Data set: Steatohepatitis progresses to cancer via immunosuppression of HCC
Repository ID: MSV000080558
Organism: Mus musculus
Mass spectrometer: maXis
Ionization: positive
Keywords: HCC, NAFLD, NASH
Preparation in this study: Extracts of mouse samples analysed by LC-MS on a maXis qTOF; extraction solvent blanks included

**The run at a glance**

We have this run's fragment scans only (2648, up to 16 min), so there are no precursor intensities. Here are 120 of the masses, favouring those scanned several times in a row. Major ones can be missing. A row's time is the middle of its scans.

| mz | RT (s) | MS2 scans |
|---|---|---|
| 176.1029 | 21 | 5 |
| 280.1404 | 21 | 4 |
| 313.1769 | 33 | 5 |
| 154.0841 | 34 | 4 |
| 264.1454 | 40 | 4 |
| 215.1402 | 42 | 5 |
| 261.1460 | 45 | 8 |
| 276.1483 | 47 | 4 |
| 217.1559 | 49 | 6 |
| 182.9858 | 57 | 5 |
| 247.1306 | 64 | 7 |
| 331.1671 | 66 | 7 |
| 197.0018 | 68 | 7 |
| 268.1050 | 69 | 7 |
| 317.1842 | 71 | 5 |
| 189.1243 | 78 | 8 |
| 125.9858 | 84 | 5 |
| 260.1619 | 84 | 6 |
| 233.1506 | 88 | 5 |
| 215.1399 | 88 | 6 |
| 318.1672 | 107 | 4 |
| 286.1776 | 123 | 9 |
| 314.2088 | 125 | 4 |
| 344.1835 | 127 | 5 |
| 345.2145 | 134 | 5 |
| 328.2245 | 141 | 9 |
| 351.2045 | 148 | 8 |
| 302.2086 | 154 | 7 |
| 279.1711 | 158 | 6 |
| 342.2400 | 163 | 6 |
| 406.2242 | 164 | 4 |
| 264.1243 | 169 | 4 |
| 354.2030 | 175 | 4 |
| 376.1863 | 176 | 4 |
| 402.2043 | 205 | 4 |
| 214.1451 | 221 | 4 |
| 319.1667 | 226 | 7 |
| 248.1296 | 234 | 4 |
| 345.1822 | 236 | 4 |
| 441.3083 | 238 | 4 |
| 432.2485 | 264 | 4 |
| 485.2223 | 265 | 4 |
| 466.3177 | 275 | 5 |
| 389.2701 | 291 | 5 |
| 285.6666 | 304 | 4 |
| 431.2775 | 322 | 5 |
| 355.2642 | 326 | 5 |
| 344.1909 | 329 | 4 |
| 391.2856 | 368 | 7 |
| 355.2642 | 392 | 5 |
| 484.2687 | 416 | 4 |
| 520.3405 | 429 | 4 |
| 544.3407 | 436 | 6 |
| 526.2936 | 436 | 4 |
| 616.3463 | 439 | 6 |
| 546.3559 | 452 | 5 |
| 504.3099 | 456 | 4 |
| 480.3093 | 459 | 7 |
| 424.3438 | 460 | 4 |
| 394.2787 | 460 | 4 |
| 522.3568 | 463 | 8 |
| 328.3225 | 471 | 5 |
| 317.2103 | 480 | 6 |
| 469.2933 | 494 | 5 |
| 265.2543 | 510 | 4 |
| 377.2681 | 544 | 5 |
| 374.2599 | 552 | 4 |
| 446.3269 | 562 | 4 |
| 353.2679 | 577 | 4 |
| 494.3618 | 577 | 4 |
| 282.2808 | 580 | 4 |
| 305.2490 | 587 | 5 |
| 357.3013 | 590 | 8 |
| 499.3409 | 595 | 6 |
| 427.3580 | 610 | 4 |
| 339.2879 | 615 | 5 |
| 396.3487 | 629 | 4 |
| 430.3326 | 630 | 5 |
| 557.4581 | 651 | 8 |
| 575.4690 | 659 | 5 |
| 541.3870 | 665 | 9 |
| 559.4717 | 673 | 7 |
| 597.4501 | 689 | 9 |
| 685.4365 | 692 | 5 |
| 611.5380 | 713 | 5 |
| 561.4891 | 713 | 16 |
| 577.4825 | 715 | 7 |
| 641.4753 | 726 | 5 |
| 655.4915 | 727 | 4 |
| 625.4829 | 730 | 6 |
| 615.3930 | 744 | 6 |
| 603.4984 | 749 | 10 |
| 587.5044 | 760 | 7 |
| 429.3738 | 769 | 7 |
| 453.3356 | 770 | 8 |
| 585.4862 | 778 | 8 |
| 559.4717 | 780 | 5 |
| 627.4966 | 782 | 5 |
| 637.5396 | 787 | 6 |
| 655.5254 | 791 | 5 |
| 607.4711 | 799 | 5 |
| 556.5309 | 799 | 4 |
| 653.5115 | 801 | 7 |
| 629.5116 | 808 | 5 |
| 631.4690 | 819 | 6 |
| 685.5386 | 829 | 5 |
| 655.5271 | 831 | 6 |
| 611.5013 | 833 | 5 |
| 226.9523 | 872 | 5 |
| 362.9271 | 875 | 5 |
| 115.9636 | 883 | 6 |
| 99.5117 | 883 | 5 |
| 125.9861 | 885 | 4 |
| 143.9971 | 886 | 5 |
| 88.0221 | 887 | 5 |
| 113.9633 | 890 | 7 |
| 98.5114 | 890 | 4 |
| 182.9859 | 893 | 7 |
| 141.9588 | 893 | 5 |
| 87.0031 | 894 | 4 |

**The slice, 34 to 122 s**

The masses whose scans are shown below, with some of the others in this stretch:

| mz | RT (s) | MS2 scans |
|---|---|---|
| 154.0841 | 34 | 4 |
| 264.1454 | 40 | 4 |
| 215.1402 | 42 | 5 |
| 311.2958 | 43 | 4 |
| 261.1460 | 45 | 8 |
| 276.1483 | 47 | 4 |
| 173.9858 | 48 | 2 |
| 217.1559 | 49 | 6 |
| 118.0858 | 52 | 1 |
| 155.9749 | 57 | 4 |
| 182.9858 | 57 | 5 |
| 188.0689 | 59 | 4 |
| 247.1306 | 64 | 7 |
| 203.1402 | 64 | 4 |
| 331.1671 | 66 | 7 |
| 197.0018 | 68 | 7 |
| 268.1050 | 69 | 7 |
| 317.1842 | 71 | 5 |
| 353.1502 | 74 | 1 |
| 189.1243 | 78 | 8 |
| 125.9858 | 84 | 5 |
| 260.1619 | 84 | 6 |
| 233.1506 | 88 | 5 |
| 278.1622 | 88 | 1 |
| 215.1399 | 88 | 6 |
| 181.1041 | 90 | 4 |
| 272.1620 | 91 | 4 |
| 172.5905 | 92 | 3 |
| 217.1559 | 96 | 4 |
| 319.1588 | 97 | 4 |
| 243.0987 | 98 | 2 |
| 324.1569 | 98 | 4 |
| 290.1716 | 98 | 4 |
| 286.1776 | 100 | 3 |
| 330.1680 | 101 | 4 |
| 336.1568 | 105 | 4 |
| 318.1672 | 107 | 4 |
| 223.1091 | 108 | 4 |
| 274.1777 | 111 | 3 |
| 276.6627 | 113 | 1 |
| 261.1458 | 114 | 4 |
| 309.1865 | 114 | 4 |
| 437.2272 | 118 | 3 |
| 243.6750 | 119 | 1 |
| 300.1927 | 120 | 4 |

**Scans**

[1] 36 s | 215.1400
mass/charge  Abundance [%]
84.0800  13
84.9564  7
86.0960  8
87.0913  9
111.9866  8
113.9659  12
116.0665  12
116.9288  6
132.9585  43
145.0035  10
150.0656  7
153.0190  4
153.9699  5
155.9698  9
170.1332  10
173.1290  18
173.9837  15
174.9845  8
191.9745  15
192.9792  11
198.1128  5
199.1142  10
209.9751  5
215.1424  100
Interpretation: Precursor loses NH3 to 198.1128, C2H2O to 173.1290, C5H7NO3 to 86.0960. Low-mass fragments fit 87.0913 C4H11N2+, 86.0960 C5H12N+, 84.0800 C5H10N+. Commonly read as 86.0960 (leucine or isoleucine immonium), 84.0800 (lysine or pipecolate immonium), though other structures fit. Formula: undetermined. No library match.

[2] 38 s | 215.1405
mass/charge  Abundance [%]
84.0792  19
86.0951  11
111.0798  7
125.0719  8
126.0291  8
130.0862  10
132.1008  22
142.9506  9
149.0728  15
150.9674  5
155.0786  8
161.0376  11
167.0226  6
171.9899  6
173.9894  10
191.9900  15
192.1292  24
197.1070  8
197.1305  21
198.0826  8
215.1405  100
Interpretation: Composition C10H19N2O3+; not identified further. This scan alone may not settle the call.

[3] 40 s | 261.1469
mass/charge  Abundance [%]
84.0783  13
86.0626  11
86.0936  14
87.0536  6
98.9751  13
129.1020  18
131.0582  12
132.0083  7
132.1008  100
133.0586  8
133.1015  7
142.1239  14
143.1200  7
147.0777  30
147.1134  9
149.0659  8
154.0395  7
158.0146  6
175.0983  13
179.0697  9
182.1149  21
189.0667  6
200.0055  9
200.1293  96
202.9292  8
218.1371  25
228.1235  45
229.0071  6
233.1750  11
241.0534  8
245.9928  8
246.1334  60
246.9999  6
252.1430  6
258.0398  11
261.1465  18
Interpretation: Composition C11H21N2O5+; not identified further. This scan alone may not settle the call.

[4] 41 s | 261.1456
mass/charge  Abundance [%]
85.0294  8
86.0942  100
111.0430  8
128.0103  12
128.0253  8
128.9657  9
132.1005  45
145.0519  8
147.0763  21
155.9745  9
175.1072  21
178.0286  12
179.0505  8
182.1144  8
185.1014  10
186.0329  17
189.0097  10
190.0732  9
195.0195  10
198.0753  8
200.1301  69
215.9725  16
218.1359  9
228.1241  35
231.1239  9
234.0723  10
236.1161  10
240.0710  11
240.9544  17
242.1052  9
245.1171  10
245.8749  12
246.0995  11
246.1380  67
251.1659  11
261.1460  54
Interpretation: Tentative composition C11H21N2O5+. This scan alone may not settle the call. Much of the strong signal is not assigned to this ion.

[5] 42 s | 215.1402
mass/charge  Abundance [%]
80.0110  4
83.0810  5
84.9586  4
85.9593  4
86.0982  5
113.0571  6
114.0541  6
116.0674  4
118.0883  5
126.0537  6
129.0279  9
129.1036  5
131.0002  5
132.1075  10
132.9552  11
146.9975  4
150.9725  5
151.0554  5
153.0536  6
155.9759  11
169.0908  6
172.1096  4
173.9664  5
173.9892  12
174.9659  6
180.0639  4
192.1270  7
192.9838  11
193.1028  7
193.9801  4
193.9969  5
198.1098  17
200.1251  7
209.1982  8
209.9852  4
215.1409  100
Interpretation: Tentative composition C10H19N2O3+. This scan alone may not settle the call.

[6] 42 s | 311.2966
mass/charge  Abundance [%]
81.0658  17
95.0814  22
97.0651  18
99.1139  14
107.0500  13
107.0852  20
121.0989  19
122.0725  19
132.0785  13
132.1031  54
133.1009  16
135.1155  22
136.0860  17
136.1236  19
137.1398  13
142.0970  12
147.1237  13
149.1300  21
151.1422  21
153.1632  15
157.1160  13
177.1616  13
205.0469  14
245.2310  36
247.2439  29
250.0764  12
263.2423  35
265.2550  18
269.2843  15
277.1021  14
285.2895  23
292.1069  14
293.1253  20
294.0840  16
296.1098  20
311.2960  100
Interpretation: Composition C20H39O2+; not identified further. This scan alone may not settle the call. Much of the strong signal is not assigned to this ion.

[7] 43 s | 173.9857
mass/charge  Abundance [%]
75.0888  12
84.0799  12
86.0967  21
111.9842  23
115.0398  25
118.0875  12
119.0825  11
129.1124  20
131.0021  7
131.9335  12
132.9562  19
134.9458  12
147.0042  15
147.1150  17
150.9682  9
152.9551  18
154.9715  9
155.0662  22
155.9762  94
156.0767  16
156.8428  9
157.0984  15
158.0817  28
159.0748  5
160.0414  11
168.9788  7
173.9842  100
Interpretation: Formula candidates: C5H4NO4S+, score 0.09. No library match.

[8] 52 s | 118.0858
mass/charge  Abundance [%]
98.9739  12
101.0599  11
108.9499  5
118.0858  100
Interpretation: Tentative composition C5H12NO2+. This scan alone may not settle the call.

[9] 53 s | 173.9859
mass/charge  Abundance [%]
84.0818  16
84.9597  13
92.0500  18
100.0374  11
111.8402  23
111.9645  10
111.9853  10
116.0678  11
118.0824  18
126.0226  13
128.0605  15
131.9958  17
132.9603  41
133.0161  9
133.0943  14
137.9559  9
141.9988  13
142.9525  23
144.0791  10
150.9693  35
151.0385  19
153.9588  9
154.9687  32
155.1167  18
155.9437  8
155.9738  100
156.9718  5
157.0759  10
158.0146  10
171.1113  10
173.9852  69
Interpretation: Tentative composition C5H4NO4S+. Much of the strong signal is not assigned to this ion.

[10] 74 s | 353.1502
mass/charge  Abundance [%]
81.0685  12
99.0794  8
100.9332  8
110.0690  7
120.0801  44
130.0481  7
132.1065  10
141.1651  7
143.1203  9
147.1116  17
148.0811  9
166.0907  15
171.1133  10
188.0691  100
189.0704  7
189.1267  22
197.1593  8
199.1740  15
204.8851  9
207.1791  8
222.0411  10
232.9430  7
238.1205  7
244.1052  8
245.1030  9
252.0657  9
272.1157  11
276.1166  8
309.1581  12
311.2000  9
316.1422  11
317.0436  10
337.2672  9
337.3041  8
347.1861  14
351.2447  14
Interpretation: Tentative composition C18H22N2NaO4+. Another ion of the same compound would help confirm this.
Peaks:
- 316.1422 C17H20N2O4+•
- 309.1581 C17H22N2NaO2+ loss of CO2
- 272.1157 C15H16N2O3+•
- 252.0657 C15H10NO3+
- 238.1205 C14H17NNaO+ loss of C4H5NO3
- 222.0411 C11H7N2NaO2+•
- 189.1267 C13H17O+ loss of C5H5N2NaO3
- 188.0691 C9H11NNaO2+ loss of C9H11NO2
- 171.1133 C8H15N2O2+ loss of C10H7NaO2
- 130.0481 C3H9NNaO3+
- 120.0801 C8H10N+

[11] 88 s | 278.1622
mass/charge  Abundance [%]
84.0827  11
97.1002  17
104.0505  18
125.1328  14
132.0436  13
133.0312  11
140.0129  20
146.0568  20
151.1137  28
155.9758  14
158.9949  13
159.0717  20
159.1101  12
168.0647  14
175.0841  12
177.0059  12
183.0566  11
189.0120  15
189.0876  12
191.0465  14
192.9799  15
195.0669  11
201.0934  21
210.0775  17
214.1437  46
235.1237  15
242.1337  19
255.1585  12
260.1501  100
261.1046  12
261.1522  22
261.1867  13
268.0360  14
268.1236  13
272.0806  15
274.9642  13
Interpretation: Tentative composition C12H24NO6+. This scan alone may not settle the call. Much of the strong signal is not assigned to this ion.

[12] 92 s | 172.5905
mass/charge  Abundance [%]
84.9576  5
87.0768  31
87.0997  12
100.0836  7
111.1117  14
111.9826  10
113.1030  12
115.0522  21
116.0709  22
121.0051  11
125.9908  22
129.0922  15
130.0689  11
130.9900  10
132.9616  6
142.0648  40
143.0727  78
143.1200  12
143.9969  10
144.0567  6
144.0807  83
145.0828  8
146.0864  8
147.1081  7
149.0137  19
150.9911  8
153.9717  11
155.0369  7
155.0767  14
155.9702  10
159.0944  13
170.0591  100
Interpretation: Formula: undetermined. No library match.

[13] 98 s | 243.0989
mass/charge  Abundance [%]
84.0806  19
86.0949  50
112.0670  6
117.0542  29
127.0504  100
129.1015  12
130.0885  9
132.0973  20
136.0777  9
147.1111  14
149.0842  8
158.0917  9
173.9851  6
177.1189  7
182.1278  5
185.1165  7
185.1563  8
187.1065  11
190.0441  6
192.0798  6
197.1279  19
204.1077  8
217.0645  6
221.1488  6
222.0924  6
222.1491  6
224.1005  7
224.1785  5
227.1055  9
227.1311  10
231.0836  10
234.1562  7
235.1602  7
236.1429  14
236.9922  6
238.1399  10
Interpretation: Tentative composition C10H15N2O5+.
Peaks:
- 129.1015 C6H13N2O+ loss of C4H2O4
- 127.0504 C5H7N2O2+ loss of C5H8O3
- 117.0542 C5H9O3+ loss of C5H6N2O2
- 84.0806 C5H10N+ loss of C5H5NO5
Candidates for C10H14N2O5 [M+H]+, with the chance of each:
- 26% Thymidine, Cc1cn(C2CC(O)C(CO)O2)c(=O)[nH]c1=O
- 74% none of these

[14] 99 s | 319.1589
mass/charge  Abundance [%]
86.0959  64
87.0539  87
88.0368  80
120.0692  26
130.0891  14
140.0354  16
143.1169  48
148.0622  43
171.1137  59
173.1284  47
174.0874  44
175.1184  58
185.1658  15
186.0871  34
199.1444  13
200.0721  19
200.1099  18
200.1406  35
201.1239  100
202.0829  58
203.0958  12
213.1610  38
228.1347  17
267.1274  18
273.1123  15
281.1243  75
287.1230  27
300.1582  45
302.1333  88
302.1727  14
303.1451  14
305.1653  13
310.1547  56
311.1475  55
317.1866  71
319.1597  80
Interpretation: Precursor loses NH3 to 302.1333. Low-mass fragments fit 86.0959 C5H12N+. Commonly read as 86.0959 (leucine or isoleucine immonium), though other structures fit. Formula: undetermined. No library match.

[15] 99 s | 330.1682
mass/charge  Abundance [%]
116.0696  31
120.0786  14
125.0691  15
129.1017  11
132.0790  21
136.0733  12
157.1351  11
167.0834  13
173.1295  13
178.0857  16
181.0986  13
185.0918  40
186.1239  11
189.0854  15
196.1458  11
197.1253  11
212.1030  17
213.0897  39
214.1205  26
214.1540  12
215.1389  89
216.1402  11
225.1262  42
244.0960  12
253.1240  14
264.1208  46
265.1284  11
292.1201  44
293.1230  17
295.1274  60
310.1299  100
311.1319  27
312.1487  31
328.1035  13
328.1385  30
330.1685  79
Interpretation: Likely formula C14H23N3O6 ([M+H]+, ion C14H24N3O6+). This scan alone may not settle the call.
Peaks:
- 330.1685 C14H24N3O6+ (precursor)
- 295.1274 C14H19N2O5+ loss of H2O + NH3
- 264.1208 C9H18N3O6+ loss of C5H6
- 215.1389 C10H19N2O3+ loss of C4H5NO3
- 214.1540 C10H20N3O2+ loss of C4H4O4
- 213.0897 C12H11N3O+•
- 212.1030 C9H14N3O3+ loss of C5H10O3
- 186.1239 C8H16N3O2+ loss of C6H8O4
- 185.0918 C8H13N2O3+ loss of C6H11NO3
- 181.0986 C9H13N2O2+ loss of C5H11NO4
- 178.0857 C10H12NO2+ loss of C4H12N2O4
- 173.1295 C8H17N2O2+ loss of C6H7NO4
- 129.1017 C6H13N2O+
Candidates for C14H23N3O6 [M+H]+, with the chance of each:
- 15% Asp-Pro-Val, CC(C)C(NC(=O)C1CCCN1C(=O)C(N)CC(=O)O)C(=O)O
- 85% none of these

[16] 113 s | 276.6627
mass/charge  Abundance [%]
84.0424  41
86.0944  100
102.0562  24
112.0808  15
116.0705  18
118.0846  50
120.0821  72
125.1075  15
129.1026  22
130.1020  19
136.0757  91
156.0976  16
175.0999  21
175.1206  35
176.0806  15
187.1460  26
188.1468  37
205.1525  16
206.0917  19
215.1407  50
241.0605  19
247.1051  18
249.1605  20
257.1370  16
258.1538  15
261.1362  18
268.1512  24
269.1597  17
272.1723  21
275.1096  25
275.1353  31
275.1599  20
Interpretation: Formula: undetermined. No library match.

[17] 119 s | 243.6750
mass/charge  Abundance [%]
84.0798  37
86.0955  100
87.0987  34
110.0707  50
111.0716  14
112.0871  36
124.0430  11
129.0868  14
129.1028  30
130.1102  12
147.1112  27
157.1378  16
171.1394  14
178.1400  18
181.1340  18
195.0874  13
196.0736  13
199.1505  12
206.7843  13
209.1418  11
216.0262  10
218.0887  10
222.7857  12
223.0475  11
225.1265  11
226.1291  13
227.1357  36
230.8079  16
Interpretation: Formula: undetermined. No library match.

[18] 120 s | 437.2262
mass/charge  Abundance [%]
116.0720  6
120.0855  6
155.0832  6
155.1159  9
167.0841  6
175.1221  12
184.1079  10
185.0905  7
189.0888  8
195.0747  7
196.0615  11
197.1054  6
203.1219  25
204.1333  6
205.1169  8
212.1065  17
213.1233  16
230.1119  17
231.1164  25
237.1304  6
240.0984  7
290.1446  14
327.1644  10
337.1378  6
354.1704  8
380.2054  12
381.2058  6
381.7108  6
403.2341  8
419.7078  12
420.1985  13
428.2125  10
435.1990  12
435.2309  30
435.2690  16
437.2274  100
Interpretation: Precursor loses NH3 to 420.1985. Formula: undetermined. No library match.

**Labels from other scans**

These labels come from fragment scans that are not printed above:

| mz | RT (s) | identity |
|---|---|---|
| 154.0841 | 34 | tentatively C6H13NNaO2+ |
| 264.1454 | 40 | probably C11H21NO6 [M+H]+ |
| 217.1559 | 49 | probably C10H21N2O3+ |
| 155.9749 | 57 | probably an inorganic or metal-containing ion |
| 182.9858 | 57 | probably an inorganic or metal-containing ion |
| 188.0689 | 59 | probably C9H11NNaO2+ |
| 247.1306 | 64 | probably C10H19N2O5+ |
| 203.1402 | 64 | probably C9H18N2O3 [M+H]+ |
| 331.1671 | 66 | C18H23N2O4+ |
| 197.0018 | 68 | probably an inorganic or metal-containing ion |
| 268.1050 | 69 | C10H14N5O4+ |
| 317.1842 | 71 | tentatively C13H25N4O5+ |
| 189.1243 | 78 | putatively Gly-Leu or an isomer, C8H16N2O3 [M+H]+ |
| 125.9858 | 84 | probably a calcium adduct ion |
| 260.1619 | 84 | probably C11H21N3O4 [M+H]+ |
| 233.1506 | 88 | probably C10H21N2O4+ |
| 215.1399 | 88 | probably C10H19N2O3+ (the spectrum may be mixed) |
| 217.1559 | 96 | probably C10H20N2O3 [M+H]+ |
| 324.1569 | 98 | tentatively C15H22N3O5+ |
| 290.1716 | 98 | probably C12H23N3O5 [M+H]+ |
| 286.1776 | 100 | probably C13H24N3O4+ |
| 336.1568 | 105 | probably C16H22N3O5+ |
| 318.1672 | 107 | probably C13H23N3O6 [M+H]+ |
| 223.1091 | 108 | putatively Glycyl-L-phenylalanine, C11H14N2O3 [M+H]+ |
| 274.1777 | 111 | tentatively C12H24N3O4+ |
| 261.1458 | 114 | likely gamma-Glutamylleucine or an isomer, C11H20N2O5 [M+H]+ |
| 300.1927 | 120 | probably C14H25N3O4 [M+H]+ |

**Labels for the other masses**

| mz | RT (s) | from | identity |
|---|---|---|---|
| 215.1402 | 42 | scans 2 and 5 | probably C10H19N2O3+ |
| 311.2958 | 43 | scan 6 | probably C20H39O2+ (the spectrum may be mixed) |
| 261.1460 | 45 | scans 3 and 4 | probably C11H21N2O5+ |
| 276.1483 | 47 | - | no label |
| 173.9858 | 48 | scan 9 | tentatively C5H4NO4S+ (the spectrum may be mixed) |
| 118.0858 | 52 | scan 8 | tentatively C5H12NO2+ |
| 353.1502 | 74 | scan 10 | tentatively C18H22N2NaO4+ |
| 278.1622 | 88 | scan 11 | tentatively C12H24NO6+ (the spectrum may be mixed) |
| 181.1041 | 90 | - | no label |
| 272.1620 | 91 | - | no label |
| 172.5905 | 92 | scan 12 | no label |
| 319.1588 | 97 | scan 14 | no label |
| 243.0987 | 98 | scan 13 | tentatively C10H15N2O5+ |
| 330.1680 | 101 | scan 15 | probably C14H23N3O6 [M+H]+ |
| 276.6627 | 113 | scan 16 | no label |
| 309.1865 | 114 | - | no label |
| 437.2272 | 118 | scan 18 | no label |
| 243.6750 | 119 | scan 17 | no label |